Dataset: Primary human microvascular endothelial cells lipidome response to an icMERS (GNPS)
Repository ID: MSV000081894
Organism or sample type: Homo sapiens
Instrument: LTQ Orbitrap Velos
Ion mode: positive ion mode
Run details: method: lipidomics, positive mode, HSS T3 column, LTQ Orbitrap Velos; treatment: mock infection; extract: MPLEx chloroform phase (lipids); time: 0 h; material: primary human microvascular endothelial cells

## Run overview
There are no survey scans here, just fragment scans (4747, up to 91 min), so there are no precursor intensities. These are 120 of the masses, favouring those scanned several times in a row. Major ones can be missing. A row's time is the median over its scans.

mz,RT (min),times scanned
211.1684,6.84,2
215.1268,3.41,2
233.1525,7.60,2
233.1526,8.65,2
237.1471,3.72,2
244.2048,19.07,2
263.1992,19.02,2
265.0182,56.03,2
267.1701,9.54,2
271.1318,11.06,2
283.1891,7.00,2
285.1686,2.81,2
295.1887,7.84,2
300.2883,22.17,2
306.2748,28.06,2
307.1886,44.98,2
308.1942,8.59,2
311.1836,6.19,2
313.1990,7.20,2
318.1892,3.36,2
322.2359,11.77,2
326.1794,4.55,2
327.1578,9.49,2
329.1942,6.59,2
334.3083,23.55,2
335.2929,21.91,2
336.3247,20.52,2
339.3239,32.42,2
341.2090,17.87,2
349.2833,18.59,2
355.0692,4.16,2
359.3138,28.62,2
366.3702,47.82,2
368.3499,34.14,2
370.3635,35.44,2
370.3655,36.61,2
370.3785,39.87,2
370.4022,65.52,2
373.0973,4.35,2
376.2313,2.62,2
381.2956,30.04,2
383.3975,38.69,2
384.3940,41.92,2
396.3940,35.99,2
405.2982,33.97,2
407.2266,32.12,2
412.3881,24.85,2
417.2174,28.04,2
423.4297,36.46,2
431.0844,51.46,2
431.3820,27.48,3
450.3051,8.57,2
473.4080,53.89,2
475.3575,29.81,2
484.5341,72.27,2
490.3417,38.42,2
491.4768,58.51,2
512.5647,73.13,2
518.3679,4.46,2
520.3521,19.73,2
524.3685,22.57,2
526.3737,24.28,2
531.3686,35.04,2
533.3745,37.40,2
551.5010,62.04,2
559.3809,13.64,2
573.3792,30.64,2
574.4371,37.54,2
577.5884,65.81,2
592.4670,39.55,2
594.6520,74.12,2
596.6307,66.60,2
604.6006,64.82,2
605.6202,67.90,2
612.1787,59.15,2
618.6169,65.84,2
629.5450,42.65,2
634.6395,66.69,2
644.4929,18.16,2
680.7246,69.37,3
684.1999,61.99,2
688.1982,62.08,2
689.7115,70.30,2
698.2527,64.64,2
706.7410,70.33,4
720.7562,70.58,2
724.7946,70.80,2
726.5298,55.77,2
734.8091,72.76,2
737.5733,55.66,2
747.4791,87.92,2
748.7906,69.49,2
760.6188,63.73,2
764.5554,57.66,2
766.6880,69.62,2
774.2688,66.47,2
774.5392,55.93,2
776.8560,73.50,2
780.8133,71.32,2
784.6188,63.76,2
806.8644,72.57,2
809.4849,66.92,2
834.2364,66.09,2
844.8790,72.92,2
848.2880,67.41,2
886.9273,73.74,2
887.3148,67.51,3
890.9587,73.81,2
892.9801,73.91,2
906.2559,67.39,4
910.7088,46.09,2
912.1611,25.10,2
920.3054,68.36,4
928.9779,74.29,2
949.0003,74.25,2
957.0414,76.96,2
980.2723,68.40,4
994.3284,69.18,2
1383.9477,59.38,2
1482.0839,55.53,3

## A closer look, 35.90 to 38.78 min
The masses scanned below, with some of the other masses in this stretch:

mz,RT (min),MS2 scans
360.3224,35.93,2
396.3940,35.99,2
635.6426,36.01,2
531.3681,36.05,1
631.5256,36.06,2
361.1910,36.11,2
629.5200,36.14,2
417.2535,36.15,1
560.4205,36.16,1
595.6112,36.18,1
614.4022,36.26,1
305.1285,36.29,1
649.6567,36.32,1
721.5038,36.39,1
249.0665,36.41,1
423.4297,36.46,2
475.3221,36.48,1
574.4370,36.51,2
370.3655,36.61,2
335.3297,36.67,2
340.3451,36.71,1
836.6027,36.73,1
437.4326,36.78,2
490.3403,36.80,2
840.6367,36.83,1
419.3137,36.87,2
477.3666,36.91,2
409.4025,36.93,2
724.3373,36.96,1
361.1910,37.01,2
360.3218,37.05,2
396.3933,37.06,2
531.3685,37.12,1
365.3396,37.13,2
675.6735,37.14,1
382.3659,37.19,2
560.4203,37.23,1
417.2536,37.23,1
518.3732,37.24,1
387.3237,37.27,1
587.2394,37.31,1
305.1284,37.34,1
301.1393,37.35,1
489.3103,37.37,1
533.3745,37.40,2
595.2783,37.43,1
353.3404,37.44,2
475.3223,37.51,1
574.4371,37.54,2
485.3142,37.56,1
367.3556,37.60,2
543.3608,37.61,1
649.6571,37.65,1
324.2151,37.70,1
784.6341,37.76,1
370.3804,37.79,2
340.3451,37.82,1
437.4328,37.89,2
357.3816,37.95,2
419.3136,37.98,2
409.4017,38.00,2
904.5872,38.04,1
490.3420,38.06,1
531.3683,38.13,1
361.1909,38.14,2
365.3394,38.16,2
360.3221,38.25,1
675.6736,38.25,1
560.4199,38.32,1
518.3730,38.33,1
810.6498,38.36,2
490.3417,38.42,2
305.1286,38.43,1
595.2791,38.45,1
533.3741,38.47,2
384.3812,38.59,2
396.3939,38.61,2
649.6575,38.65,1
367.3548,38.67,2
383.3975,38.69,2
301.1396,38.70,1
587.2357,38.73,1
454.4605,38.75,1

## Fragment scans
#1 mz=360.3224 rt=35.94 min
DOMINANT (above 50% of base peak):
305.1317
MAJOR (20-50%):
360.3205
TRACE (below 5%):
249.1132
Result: The ion is C22H43NNaO+. Another ion of the same compound would help confirm this. Much of the strong signal is not assigned to this ion.

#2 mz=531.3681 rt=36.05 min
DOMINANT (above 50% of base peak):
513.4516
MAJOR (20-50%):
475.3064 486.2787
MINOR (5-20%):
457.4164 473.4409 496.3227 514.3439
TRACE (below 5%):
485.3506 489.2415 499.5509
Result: Neutral losses: NH3 to 514.3439, C4H8 to 475.3064.

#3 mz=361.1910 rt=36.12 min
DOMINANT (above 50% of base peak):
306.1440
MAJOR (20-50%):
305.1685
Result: Ion formula probably C21H30O3P+. This scan alone may not settle the call.

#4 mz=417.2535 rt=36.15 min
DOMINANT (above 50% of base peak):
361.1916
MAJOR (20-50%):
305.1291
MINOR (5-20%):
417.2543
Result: Likely formula C25H37O3P ([M+H]+, ion C25H38O3P+). Estimated probability 0.88. Class: Benzene and substituted derivatives.
Candidates for C25H37O3P [M+H]+, with the chance of each: CC(C)(C)c1ccc(OP(C)(=O)Oc2ccc(C(C)(C)C)cc2C(C)(C)C)cc1 (in silico), p=8%; Cc1ccc(OP(O)Oc2ccc(C(C)(C)C)cc2C(C)(C)C)c(C(C)(C)C)c1, p=5%; Cc1cc(C(C)(C)C)ccc1OP(O)Oc1ccc(C(C)(C)C)cc1C(C)(C)C, p=4%; other, p=83%
Peak formulas, by exact mass: m/z 417.2543 C25H38O3P+ precursor; m/z 361.1916 C21H30O3P+ (loss of C4H8); m/z 305.1291 C17H22O3P+

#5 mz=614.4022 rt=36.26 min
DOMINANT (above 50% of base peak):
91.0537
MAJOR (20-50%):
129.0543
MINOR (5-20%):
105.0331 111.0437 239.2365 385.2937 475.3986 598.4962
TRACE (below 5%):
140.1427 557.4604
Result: Likely formula C36H52O7 ([M+NH4]+, ion C36H56NO7+). Estimated probability 0.86.
Candidates for C36H52O7 [M+NH4]+, with the chance of each: CCCCCCCCCCCCCCCC(=O)OCC(O)C1OC(c2ccccc2)OC2COC(c3ccccc3)OC21, p=18%; CC(C)CCCCCCCCCCCCC(=O)OCC(O)C1OC(c2ccccc2)OC2COC(c3ccccc3)OC21, p=10%; other, p=72%
Peak formulas, by exact mass: m/z 475.3986 C30H53NO3+•; m/z 385.2937 C22H41O5+; m/z 239.2365 C16H31O+; m/z 129.0543 C6H9O3+; m/z 111.0437 C6H7O2+; m/z 105.0331 C7H5O+; m/z 91.0537 C7H7+

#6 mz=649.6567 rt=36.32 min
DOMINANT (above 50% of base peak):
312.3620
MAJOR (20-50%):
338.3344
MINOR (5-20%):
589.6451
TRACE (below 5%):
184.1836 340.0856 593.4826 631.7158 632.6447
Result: Tentative formulas, best first: C42H85N2O2+, score 0.36.

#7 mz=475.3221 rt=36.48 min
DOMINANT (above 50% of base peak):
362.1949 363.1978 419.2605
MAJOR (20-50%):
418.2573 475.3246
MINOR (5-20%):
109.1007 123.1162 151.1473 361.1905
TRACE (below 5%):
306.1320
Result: Neutral losses: C4H8 to 419.2605. By mass alone: 151.1473 C11H19+, 123.1162 C9H15+, 109.1007 C8H13+.

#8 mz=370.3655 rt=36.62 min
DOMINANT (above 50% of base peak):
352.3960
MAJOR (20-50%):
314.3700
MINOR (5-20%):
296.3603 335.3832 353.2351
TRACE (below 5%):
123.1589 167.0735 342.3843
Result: Ion formula probably C23H48NO2+. This scan alone may not settle the call. Much of the strong signal is not assigned to this ion.

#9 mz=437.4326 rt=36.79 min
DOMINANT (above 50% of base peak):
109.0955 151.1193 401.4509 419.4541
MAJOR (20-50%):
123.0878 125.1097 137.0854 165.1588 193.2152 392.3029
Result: The ion is C29H57O2+. This scan alone may not settle the call. Much of the strong signal is not assigned to this ion.

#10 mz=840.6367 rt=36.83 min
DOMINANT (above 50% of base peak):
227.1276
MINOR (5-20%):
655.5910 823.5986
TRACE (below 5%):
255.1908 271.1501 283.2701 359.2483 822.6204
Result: [M+NH4]+ of C44H86O13; a weak lead is CCCCCCCCCCCC(=O)OCCOCCOCCOCCOCCOCCOCCOCCOCCOCCOC(=O)CCCCCCCCCCC or something close to it. This scan alone may not settle the call. Estimated probability 0.51.
Candidates for C44H86O13 [M+NH4]+, with the chance of each: CCCCCCCCCCCC(=O)OCCOCCOCCOCCOCCOCCOCCOCCOCCOCCOC(=O)CCCCCCCCCCC, p=32%; CCCCCCCCCCCCCC(=O)OCCOCCOCCOCCOCCOCCOCCOCCOCCOCCOC(=O)CCCCCCCCC (in silico), p=6%; other, p=62%
Peak formulas, by exact mass: m/z 227.1276 C12H19O4+

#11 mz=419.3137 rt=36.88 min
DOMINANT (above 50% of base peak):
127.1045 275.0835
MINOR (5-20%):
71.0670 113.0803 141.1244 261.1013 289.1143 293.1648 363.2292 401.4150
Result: The ion is C26H43O4+. This scan alone may not settle the call. Much of the strong signal is not assigned to this ion.

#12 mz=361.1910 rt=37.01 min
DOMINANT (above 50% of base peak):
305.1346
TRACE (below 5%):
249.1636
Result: Ion formula probably C21H30O3P+. This scan alone may not settle the call. Much of the strong signal is not assigned to this ion.

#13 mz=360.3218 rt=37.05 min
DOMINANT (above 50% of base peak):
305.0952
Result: The ion is C22H43NNaO+. Another ion of the same compound would help confirm this. Much of the strong signal is not assigned to this ion.

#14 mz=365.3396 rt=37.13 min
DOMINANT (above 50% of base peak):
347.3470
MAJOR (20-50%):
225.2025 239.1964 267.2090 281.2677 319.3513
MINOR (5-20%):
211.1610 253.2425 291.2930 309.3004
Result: The ion is C24H45O2+. This scan alone may not settle the call. Much of the strong signal is not assigned to this ion.

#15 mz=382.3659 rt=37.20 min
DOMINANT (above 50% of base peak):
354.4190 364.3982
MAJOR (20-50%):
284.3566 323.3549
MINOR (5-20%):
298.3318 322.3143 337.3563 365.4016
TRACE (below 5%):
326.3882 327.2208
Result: Ion formula probably C24H48NO2+. This scan alone may not settle the call. Much of the strong signal is not assigned to this ion.

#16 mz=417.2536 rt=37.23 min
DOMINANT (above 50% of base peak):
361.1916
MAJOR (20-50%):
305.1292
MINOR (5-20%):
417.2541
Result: Likely formula C25H37O3P ([M+H]+, ion C25H38O3P+). Estimated probability 0.88. Class: Benzene and substituted derivatives.
Candidates for C25H37O3P [M+H]+, with the chance of each: CC(C)(C)c1ccc(OP(C)(=O)Oc2ccc(C(C)(C)C)cc2C(C)(C)C)cc1 (in silico), p=8%; Cc1ccc(OP(O)Oc2ccc(C(C)(C)C)cc2C(C)(C)C)c(C(C)(C)C)c1, p=5%; Cc1cc(C(C)(C)C)ccc1OP(O)Oc1ccc(C(C)(C)C)cc1C(C)(C)C, p=4%; other, p=83%
Peak formulas, by exact mass: m/z 417.2541 C25H38O3P+ precursor; m/z 361.1916 C21H30O3P+ (loss of C4H8); m/z 305.1292 C17H22O3P+

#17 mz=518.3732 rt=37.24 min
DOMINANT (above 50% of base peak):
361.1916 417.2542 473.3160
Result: Neutral losses: C2H7N to 473.3160. Tentative formulas, best first: C31H53NO3P+, score 0.23.

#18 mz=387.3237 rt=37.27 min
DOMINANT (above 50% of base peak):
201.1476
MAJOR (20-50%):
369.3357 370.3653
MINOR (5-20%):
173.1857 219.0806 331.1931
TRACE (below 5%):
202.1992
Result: Ion formula probably C24H44NaO2+. Another ion of the same compound would help confirm this.

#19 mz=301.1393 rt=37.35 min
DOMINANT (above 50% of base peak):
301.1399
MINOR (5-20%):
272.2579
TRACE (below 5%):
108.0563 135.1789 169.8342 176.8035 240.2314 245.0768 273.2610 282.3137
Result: Ion formula probably C16H22NaO4+.

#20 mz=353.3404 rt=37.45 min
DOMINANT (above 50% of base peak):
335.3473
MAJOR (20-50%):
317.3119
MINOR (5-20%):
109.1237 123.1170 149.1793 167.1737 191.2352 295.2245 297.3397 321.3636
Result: The ion is C23H45O2+. This scan alone may not settle the call. Much of the strong signal is not assigned to this ion.

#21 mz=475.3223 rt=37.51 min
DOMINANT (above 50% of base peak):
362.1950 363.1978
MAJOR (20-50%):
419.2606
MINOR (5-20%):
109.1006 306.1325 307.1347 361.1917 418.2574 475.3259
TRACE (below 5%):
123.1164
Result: Neutral losses: C4H8 to 419.2606. By mass alone: 109.1006 C8H13+.

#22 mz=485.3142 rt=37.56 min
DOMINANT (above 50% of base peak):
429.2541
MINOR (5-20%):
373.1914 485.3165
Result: Ion formula probably C30H46O3P+. Estimated probability 0.60. Class: Benzene and substituted derivatives.
Peak formulas, by exact mass: m/z 485.3165 C30H46O3P+ precursor; m/z 429.2541 C26H38O3P+ (loss of C4H8); m/z 373.1914 C22H30O3P+

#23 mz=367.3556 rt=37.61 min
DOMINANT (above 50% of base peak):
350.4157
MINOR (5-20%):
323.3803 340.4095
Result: Likely formula C24H46O2 ([M+H]+, ion C24H47O2+). Much of the strong signal is not assigned to this ion.

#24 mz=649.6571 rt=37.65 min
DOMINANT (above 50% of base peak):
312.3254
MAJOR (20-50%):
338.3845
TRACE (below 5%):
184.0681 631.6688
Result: Ion formula probably C42H85N2O2+. This scan alone may not settle the call. Estimated probability 0.89.
Peak formulas, by exact mass: m/z 312.3254 C20H42NO+

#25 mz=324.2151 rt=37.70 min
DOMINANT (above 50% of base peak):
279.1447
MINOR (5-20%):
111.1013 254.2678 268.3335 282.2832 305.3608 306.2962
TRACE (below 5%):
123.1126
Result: The ion is C18H30NO4+.

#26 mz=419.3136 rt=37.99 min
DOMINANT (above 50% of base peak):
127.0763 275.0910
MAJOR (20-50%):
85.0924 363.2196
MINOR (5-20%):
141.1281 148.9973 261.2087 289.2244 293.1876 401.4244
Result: The ion is C26H43O4+. This scan alone may not settle the call. Much of the strong signal is not assigned to this ion.

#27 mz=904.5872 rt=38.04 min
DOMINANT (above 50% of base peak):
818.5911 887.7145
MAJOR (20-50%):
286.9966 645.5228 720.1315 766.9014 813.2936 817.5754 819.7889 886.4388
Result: Ion formula probably C47H87NO13P+. Much of the strong signal is not assigned to this ion.

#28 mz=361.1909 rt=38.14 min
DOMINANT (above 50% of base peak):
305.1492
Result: Ion formula probably C21H30O3P+. This scan alone may not settle the call. Much of the strong signal is not assigned to this ion.

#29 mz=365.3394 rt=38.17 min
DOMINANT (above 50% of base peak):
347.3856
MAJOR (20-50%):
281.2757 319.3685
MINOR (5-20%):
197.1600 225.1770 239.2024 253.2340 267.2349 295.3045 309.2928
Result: The ion is C24H45O2+. This scan alone may not settle the call. Much of the strong signal is not assigned to this ion.

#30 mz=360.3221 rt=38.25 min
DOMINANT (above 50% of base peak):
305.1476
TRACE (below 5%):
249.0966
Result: The ion is C22H43NNaO+. Another ion of the same compound would help confirm this. Much of the strong signal is not assigned to this ion.

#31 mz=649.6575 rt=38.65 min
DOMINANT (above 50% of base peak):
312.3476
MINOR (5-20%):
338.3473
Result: Ion formula probably C42H85N2O2+. This scan alone may not settle the call. Estimated probability 0.90.

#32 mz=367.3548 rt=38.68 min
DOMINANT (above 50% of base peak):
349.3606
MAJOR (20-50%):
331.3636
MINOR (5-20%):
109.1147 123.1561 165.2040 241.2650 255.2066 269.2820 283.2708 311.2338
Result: Ion formula probably C24H47O2+. Much of the strong signal is not assigned to this ion.

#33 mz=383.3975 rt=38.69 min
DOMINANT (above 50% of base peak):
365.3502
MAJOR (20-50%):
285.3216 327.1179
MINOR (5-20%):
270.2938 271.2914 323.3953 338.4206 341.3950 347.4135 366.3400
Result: The ion is C24H51N2O+. This scan alone may not settle the call. Much of the strong signal is not assigned to this ion.

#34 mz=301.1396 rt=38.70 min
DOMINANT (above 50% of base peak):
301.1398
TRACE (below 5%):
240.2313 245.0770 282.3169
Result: Ion formula probably C16H22NaO4+. This scan alone may not settle the call.

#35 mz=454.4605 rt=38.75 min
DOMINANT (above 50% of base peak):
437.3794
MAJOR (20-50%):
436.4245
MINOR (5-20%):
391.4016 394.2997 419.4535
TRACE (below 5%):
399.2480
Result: Ion formula probably C29H60NO2+. This scan alone may not settle the call. Much of the strong signal is not assigned to this ion.

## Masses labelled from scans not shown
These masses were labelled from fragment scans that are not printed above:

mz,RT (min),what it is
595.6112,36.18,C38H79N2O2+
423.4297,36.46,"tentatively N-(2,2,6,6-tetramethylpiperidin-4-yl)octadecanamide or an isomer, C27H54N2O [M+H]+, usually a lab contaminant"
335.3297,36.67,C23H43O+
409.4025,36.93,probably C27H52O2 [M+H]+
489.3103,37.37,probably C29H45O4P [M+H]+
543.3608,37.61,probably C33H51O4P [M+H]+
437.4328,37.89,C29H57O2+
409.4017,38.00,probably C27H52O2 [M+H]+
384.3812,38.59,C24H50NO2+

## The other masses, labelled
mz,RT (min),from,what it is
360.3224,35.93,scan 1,probably C22H43NNaO+ (the spectrum may be mixed)
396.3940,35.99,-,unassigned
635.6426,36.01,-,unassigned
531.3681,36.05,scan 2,unassigned
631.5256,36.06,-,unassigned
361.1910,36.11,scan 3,tentatively C21H30O3P+
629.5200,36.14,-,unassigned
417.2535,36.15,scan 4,probably C25H37O3P [M+H]+
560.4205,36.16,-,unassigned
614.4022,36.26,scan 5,probably C36H52O7 [M+NH4]+
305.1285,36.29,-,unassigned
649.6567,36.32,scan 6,unassigned
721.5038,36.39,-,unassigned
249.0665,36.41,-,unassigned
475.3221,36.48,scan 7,unassigned
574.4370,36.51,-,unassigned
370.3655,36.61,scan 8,tentatively C23H48NO2+ (the spectrum may be mixed)
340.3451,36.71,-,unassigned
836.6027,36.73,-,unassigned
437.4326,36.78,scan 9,probably C29H57O2+ (the spectrum may be mixed)
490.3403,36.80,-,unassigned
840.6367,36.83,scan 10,"tentatively CCCCCCCCCCCC(=O)OCCOCCOCCOCCOCCOCCOCCOCCOCCOCCOC(=O)CCCCCCCCCCC or an isomer, C44H86O13 [M+NH4]+, usually a lab contaminant"
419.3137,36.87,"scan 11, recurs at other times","probably C26H43O4+ (the spectrum may be mixed) (perhaps background, or a peak's tail)"
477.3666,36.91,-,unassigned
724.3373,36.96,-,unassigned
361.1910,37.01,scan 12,tentatively C21H30O3P+ (the spectrum may be mixed)
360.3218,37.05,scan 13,probably C22H43NNaO+ (the spectrum may be mixed)
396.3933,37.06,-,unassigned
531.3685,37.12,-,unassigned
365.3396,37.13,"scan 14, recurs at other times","probably C24H45O2+ (the spectrum may be mixed) (perhaps background, or a peak's tail)"
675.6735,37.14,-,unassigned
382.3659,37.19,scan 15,tentatively C24H48NO2+ (the spectrum may be mixed)
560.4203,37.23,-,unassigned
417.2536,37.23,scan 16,probably C25H37O3P [M+H]+
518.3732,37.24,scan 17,unassigned
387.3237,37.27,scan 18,tentatively C24H44NaO2+
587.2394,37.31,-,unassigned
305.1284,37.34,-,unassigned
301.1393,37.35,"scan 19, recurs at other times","tentatively C16H22NaO4+ (perhaps background, or a peak's tail)"
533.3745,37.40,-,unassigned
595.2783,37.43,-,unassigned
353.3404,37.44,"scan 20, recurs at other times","probably C23H45O2+ (the spectrum may be mixed) (perhaps background, or a peak's tail)"
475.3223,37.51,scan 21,unassigned
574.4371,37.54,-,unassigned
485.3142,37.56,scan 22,tentatively C30H46O3P+
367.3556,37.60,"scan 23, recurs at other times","probably C24H46O2 [M+H]+ (the spectrum may be mixed) (perhaps background, or a peak's tail)"
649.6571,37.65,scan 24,tentatively C42H85N2O2+
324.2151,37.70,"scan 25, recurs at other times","probably C18H30NO4+ (perhaps background, or a peak's tail)"
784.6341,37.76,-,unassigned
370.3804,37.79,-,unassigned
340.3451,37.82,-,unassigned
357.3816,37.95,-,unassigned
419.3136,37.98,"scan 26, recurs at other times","probably C26H43O4+ (the spectrum may be mixed) (perhaps background, or a peak's tail)"
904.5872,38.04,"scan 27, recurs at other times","tentatively C47H87NO13P+ (the spectrum may be mixed) (perhaps background, or a peak's tail)"
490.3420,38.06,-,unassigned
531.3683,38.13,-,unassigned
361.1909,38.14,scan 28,tentatively C21H30O3P+ (the spectrum may be mixed)
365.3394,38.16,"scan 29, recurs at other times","probably C24H45O2+ (the spectrum may be mixed) (perhaps background, or a peak's tail)"
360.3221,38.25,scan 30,probably C22H43NNaO+ (the spectrum may be mixed)
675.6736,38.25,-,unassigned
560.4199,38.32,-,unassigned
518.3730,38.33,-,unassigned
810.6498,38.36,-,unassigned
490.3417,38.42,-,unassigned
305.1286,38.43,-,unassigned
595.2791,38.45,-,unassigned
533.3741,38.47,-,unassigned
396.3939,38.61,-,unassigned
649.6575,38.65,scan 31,tentatively C42H85N2O2+
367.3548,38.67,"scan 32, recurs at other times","tentatively C24H47O2+ (the spectrum may be mixed) (perhaps background, or a peak's tail)"
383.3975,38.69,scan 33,probably C24H51N2O+ (the spectrum may be mixed)
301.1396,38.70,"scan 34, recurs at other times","tentatively C16H22NaO4+ (perhaps background, or a peak's tail)"
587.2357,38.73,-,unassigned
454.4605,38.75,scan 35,tentatively C29H60NO2+ (the spectrum may be mixed)